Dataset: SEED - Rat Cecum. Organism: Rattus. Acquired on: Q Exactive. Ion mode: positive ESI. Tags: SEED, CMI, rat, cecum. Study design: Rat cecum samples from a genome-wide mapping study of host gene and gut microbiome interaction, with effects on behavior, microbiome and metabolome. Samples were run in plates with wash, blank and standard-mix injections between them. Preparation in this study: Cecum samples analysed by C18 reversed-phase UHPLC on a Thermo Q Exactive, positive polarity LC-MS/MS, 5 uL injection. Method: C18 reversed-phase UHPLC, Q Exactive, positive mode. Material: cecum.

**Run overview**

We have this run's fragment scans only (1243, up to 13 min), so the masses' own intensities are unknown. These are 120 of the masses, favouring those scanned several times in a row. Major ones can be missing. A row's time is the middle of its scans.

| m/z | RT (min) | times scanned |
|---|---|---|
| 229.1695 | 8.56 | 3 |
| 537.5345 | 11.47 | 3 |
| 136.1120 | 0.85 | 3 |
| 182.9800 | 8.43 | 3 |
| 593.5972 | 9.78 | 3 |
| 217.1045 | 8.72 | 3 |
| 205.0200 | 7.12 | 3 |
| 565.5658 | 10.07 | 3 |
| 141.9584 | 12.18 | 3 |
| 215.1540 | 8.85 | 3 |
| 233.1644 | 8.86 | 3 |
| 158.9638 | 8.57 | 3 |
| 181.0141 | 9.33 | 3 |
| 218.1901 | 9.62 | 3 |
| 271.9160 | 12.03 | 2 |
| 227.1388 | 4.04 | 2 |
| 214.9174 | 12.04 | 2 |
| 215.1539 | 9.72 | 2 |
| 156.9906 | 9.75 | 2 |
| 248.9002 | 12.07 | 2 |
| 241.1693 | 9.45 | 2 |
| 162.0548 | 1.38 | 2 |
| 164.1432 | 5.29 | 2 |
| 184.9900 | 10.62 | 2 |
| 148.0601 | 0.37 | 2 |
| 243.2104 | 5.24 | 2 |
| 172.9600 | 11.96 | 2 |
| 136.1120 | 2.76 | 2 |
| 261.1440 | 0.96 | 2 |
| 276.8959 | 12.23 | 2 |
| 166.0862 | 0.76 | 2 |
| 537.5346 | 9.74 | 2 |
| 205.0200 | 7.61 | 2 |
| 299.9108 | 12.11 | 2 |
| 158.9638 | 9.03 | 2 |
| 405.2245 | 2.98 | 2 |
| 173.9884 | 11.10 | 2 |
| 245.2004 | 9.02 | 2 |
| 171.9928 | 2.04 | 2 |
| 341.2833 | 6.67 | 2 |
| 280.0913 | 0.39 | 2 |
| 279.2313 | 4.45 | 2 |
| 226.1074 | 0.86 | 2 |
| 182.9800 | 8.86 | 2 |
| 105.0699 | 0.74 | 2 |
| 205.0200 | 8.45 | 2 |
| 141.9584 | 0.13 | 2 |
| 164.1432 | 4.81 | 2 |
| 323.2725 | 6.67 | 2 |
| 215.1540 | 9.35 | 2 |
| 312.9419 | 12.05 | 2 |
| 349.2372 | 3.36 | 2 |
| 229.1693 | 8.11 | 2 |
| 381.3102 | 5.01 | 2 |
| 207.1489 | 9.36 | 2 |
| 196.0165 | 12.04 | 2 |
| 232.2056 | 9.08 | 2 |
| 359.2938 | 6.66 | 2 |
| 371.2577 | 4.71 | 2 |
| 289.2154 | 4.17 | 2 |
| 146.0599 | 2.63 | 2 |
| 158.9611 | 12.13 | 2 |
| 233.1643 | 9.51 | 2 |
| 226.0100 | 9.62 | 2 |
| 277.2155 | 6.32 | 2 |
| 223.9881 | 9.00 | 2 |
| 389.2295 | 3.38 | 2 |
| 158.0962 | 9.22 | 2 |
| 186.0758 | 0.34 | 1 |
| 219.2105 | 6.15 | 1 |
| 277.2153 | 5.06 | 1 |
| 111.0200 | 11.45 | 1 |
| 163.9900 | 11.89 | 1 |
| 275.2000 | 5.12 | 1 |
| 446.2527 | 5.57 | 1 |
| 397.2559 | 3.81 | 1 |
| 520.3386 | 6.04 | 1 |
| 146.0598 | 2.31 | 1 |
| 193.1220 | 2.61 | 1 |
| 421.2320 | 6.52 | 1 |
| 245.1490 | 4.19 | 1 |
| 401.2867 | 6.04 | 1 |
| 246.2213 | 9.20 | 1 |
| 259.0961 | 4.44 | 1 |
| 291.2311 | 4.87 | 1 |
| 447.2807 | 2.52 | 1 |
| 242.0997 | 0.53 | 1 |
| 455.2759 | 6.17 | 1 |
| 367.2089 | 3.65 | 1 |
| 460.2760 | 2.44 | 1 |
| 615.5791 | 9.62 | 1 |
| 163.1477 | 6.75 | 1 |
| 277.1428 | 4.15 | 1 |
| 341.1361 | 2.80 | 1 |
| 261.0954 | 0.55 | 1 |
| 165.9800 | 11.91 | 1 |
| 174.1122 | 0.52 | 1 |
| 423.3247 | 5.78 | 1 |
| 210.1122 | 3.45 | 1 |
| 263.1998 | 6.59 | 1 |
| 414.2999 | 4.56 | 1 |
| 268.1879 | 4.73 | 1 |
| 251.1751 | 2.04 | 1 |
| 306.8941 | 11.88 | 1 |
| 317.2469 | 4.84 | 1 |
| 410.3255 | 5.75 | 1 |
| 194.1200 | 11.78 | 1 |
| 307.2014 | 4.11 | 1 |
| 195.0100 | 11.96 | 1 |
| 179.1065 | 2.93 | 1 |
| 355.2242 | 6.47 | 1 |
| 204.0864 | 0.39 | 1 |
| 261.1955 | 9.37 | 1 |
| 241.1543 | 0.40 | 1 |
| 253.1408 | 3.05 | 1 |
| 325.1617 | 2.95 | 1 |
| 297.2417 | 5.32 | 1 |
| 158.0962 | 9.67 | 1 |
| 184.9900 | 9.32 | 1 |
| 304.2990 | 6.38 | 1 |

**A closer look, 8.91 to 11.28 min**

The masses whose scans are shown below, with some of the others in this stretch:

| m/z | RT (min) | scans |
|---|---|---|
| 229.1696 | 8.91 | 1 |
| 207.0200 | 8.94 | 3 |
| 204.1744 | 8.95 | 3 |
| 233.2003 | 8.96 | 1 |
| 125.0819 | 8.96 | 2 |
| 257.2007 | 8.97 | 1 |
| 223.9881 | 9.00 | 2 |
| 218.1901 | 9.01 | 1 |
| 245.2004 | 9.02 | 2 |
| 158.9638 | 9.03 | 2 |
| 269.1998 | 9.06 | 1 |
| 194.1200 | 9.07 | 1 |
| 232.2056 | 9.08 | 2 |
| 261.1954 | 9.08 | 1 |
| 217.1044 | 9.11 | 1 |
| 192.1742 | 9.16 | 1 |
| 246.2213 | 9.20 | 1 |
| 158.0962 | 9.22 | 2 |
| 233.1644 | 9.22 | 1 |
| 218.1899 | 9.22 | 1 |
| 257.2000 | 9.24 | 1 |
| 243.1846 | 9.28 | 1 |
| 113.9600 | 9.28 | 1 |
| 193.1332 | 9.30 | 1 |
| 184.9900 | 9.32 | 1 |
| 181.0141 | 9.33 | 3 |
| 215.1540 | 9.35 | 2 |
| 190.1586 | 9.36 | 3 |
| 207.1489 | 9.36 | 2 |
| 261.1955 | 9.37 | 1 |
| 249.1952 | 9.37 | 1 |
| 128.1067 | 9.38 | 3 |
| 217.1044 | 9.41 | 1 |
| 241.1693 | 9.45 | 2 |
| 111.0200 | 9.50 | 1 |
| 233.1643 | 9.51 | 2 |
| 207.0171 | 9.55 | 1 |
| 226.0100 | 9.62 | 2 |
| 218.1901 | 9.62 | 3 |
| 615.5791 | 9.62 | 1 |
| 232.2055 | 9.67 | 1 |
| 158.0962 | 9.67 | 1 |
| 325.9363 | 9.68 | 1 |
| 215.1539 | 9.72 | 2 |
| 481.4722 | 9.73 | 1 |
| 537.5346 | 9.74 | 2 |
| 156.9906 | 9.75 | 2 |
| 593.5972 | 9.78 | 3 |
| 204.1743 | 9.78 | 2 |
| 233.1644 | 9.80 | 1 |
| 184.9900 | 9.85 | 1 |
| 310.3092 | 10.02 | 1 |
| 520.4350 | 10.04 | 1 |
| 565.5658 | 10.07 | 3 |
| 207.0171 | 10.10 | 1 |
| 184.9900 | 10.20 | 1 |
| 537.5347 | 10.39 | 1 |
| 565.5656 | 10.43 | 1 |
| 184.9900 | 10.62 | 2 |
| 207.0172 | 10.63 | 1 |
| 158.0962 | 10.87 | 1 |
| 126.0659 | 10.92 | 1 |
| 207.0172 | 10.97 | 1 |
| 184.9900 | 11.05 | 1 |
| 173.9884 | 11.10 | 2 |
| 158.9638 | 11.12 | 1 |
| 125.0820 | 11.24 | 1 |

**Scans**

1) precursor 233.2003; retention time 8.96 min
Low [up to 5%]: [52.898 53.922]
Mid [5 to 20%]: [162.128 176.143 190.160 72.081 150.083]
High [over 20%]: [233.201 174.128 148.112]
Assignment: Best ion formula, uncertain: C15H25N2+. The call may need more than this one scan.
Peak formulas, by exact mass: 233.201 = C15H25N2+ (precursor); 176.143 = C12H18N+ loss of C3H7N; 174.128 = C12H16N+ loss of C3H9N; 162.128 = C11H16N+ loss of C4H9N; 148.112 = C10H14N+ loss of C5H11N; 72.081 = C4H10N+ loss of C11H15N

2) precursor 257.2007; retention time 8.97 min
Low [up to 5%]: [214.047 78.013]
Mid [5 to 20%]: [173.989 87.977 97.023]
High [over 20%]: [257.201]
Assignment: Best ion formula, uncertain: C17H25N2+. Another ion of the same compound would help confirm this.

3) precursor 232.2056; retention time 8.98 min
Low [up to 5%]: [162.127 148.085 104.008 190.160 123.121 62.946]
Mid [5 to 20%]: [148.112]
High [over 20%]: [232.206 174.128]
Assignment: C16H26N+; most likely C16H25N as [M+H]+. No structure assigned. This scan alone may not settle the call.
Peak formulas, by exact mass: 232.206 = C16H26N+ (precursor); 174.128 = C12H16N+ loss of C4H10; 162.127 = C11H16N+ loss of C5H10; 148.112 = C10H14N+ loss of C6H12

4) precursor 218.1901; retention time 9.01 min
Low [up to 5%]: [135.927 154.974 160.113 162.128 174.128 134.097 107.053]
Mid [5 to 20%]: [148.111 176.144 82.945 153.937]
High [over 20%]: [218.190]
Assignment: Best ion formula, uncertain: C15H24N+.
Peak formulas, by exact mass: 218.190 = C15H24N+ (precursor); 176.144 = C12H18N+ loss of C3H6; 174.128 = C12H16N+ loss of C3H8; 162.128 = C11H16N+ loss of C4H8; 160.113 = C11H14N+ loss of C4H10; 148.111 = C10H14N+ loss of C5H10; 134.097 = C9H12N+ loss of C6H12
Possible structures for C15H23N [M+H]+ (probability): 3,5,5,8,8-pentamethyl-6,7-dihydronaphthalen-2-amine, Cc1cc2c(cc1N)C(C)(C)CCC2(C)C (0.21); Myrmicarin 217, CCCc1c(CC)c2n3c1CCC3CCC2 (0.15); something else (0.64)

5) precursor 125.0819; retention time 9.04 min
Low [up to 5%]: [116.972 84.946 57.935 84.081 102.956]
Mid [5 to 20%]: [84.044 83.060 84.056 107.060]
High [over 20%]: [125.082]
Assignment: Best ion formula, uncertain: C5H9N4+.

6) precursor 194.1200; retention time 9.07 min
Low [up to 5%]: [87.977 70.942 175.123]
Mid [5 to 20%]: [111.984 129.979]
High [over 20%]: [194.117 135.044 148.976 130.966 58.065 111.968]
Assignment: C11H16NO2+; most likely C11H15NO2 as [M+H]+. No structure assigned.

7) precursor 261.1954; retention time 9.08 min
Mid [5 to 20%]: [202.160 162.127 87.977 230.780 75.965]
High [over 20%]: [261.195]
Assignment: C16H25N2O+; most likely C16H24N2O as [M+H]+. No structure assigned.

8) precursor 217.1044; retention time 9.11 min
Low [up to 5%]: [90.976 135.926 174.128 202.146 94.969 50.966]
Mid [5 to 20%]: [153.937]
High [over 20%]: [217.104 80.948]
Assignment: Likely inorganic or metal-containing ion.

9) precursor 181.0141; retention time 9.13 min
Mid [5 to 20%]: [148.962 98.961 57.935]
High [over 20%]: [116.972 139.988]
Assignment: Likely inorganic or metal-containing ion.

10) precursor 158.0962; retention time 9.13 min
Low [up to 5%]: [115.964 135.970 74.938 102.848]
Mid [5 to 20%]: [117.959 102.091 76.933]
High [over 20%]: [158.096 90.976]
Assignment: Likely inorganic or metal-containing ion. This scan alone may not settle the call.

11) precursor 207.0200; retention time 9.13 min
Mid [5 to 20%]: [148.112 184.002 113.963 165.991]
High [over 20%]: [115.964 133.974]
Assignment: Likely inorganic or metal-containing ion. This scan alone may not settle the call.

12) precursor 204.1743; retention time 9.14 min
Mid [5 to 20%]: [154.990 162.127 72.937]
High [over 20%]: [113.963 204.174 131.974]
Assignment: Best ion formula, uncertain: C14H22N+. The call may need more than this one scan. Much of the strong signal is not assigned to this ion.

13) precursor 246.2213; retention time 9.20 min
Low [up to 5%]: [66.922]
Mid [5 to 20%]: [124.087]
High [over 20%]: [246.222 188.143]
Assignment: C17H28N+; most likely C17H27N as [M+H]+. No structure assigned.
Peak formulas, by exact mass: 246.222 = C17H28N+ (precursor); 188.143 = C13H18N+ loss of C4H10

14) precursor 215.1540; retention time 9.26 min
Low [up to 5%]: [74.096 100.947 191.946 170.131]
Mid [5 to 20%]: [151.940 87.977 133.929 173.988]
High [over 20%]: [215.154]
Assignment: Likely inorganic or metal-containing ion.

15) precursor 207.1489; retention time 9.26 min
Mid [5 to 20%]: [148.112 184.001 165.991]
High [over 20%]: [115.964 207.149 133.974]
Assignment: Best ion formula, uncertain: C12H19N2O+. Another ion of the same compound would help confirm this.

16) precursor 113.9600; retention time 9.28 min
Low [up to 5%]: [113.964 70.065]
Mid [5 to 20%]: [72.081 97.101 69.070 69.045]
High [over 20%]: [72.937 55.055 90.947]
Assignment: Likely inorganic or metal-containing ion.

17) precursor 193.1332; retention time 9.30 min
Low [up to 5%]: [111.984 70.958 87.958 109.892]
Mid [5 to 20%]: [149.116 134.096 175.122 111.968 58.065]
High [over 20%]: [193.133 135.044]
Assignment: Best ion formula, uncertain: C11H17N2O+.

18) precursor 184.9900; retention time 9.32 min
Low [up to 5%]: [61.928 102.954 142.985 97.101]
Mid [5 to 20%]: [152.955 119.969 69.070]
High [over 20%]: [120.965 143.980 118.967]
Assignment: Likely inorganic or metal-containing ion.

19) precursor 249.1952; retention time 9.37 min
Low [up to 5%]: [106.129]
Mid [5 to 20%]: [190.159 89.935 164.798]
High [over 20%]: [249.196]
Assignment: Best ion formula, uncertain: C15H25N2O+.

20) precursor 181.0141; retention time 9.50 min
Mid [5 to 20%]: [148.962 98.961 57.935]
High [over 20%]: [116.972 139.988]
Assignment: Likely inorganic or metal-containing ion.

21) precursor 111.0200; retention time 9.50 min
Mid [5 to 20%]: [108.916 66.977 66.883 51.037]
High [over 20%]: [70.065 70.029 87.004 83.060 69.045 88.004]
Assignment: Formula: undetermined. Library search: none.

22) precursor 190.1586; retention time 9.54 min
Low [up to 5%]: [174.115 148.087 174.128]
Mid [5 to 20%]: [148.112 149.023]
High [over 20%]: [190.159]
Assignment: Ion formula C13H20N+; adduct and structure open.
Peak formulas, by exact mass: 190.159 = C13H20N+ (precursor); 174.128 = C12H16N+ loss of CH4; 148.112 = C10H14N+ loss of C3H6
Possible structures for C13H19N [M+H]+ (probability): 3,3-dimethyl-6-propan-2-yl-1,2-dihydroindole, CC(C)c1ccc2c(c1)NCC2(C)C (0.04); 2-methyl-8-propan-2-yl-1,2,3,4-tetrahydroquinoline, CC1CCc2cccc(C(C)C)c2N1 (0.04); 3,3-dimethyl-7-propan-2-yl-1,2-dihydroindole, CC(C)c1cccc2c1NCC2(C)C (0.04); something else (0.88)

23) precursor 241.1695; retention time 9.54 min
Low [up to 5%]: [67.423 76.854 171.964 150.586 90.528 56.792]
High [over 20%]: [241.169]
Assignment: Best ion formula, uncertain: C16H21N2+. This scan alone may not settle the call.

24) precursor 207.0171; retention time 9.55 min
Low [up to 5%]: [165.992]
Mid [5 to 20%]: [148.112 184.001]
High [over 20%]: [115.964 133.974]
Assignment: Likely inorganic or metal-containing ion.

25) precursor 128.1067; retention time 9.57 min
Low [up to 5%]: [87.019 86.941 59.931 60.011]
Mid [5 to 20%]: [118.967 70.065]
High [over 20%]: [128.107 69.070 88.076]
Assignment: Ion formula C7H14NO+; adduct and structure open.
Peak formulas, by exact mass: 128.107 = C7H14NO+ (precursor); 88.076 = C4H10NO+ loss of C3H4; 70.065 = C4H8N+ loss of C3H6O; 69.070 = C5H9+ loss of C2H5NO
Possible structures for C7H13NO [M+H]+ (probability): 1-acetylpiperidine, CC(=O)N1CCCCC1 (0.13); something else (0.87)

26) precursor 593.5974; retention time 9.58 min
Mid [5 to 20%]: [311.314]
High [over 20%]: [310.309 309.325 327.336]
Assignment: Likely CCCCCCCCCCCCCCCCCC(=O)NCCNC(=O)CCCCCCCCCCCCCCCCC or a close isomer (C38H76N2O2, [M+H]+). Class: Fatty Acyls.
Peak formulas, by exact mass: 327.336 = C20H43N2O+; 310.309 = C20H40NO+; 309.325 = C20H41N2+

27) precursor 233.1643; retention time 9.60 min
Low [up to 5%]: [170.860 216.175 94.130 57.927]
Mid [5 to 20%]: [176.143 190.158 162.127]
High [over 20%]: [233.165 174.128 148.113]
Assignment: Ion formula C14H21N2O+; adduct and structure open. This scan alone may not settle the call.
Peak formulas, by exact mass: 233.165 = C14H21N2O+ (precursor); 190.158 = C13H20N+ loss of HNCO; 176.143 = C12H18N+ loss of C2H3NO; 174.128 = C12H16N+ loss of C2H5NO; 162.127 = C11H16N+ loss of C3H5NO; 148.113 = C10H14N+ loss of C4H7NO

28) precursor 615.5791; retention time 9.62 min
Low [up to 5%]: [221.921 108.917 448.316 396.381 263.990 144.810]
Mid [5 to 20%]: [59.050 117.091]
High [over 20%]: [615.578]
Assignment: Ion formula C38H76N2NaO2+; adduct and structure open. Another ion of the same compound would help confirm this.

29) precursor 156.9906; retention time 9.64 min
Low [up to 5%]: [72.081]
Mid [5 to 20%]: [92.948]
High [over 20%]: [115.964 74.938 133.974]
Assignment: Likely inorganic or metal-containing ion.

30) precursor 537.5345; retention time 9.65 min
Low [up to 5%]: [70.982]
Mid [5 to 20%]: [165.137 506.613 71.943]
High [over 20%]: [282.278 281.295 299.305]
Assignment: Likely N-[2-(hexadecanoylamino)ethyl]hexadecanamide, CCCCCCCCCCCCCCCC(=O)NCCNC(=O)CCCCCCCCCCCCCCC or a close isomer (C34H68N2O2, [M+H]+). Class: Fatty Acyls.
Peak formulas, by exact mass: 299.305 = C18H39N2O+; 282.278 = C18H36NO+; 281.295 = C18H37N2+

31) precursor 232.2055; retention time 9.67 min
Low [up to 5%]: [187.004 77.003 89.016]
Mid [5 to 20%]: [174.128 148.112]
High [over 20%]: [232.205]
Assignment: C16H26N+; most likely C16H25N as [M+H]+. No structure assigned.
Peak formulas, by exact mass: 232.205 = C16H26N+ (precursor); 174.128 = C12H16N+ loss of C4H10; 148.112 = C10H14N+ loss of C6H12

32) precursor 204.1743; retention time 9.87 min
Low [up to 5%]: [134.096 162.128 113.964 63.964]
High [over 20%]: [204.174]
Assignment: Ion formula C14H22N+; adduct and structure open.
Peak formulas, by exact mass: 204.174 = C14H22N+ (precursor); 162.128 = C11H16N+ loss of C3H6; 134.096 = C9H12N+ loss of C5H10

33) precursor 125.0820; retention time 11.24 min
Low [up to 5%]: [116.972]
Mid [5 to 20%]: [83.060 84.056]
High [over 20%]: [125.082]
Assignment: C5H9N4+; most likely C5H8N4 as [M+H]+. No structure assigned.
Peak formulas, by exact mass: 125.082 = C5H9N4+ (precursor); 84.056 = C3H6N3+ loss of C2H3N; 83.060 = C4H7N2+ loss of CH2N2

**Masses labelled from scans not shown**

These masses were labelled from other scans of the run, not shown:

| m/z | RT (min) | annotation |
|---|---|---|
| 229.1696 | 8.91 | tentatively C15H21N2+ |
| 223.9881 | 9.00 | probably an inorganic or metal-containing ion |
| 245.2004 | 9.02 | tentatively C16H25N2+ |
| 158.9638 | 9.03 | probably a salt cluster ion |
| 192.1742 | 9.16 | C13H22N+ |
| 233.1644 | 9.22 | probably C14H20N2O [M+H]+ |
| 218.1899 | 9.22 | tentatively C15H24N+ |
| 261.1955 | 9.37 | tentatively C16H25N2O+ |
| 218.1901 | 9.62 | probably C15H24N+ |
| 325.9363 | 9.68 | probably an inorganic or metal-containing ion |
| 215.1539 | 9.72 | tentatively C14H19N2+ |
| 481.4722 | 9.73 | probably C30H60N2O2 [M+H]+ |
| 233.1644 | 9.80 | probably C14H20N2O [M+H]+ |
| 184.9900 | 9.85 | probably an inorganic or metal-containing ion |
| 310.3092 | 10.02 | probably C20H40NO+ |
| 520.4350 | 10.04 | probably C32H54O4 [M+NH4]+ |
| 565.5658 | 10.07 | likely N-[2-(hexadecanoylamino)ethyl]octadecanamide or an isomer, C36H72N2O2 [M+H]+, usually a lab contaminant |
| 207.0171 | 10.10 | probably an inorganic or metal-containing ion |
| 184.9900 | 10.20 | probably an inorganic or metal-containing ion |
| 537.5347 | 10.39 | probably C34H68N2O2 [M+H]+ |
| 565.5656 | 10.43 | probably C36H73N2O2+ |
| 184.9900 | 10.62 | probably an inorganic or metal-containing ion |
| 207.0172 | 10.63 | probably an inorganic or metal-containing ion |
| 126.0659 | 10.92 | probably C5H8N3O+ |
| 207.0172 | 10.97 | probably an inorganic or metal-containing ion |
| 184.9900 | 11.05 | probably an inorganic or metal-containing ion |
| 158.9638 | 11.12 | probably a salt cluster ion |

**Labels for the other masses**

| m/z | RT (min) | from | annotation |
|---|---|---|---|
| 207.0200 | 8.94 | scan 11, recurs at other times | probably an inorganic or metal-containing ion (perhaps background, or a peak's tail) |
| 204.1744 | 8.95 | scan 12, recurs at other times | tentatively C14H22N+ (the spectrum may be mixed) (perhaps background, or a peak's tail) |
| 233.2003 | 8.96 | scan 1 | tentatively C15H25N2+ |
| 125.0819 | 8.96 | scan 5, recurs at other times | tentatively C5H9N4+ (perhaps background, or a peak's tail) |
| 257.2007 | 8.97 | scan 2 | tentatively C17H25N2+ |
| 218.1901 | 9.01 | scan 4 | tentatively C15H24N+ |
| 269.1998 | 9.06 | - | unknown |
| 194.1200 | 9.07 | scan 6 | probably C11H15NO2 [M+H]+ |
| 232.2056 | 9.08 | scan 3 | probably C16H25N [M+H]+ |
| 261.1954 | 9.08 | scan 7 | probably C16H24N2O [M+H]+ |
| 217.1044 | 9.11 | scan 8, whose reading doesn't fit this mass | unknown |
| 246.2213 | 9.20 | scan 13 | probably C17H27N [M+H]+ |
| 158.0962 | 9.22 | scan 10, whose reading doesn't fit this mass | unknown |
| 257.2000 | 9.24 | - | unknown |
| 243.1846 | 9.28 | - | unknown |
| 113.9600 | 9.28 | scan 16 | probably an inorganic or metal-containing ion |
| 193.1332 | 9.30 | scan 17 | tentatively C11H17N2O+ |
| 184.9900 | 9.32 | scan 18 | probably an inorganic or metal-containing ion |
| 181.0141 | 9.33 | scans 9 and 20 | probably an inorganic or metal-containing ion |
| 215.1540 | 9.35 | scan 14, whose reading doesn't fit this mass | unknown |
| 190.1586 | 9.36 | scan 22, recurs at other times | C13H20N+ (perhaps background, or a peak's tail) |
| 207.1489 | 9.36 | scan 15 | tentatively C12H19N2O+ |
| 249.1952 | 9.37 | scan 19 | tentatively C15H25N2O+ |
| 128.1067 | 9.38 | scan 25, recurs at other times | C7H14NO+ (perhaps background, or a peak's tail) |
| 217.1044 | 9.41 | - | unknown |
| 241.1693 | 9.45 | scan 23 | tentatively C16H21N2+ |
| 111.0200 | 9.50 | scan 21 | unknown |
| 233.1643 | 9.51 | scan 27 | probably C14H21N2O+ |
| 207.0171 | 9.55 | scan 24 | probably an inorganic or metal-containing ion |
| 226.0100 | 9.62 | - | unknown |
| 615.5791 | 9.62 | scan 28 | probably C38H76N2NaO2+ |
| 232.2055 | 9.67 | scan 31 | probably C16H25N [M+H]+ |
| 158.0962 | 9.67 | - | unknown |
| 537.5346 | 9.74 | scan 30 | likely N-[2-(hexadecanoylamino)ethyl]hexadecanamide or an isomer, C34H68N2O2 [M+H]+, usually a lab contaminant |
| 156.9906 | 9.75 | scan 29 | probably an inorganic or metal-containing ion |
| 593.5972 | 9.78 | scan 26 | likely CCCCCCCCCCCCCCCCCC(=O)NCCNC(=O)CCCCCCCCCCCCCCCCC or an isomer, C38H76N2O2 [M+H]+, usually a lab contaminant |
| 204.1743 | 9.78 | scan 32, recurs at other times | C14H22N+ (perhaps background, or a peak's tail) |
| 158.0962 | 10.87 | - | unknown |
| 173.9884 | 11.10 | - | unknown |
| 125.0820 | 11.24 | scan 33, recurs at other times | probably C5H8N4 [M+H]+ (perhaps background, or a peak's tail) |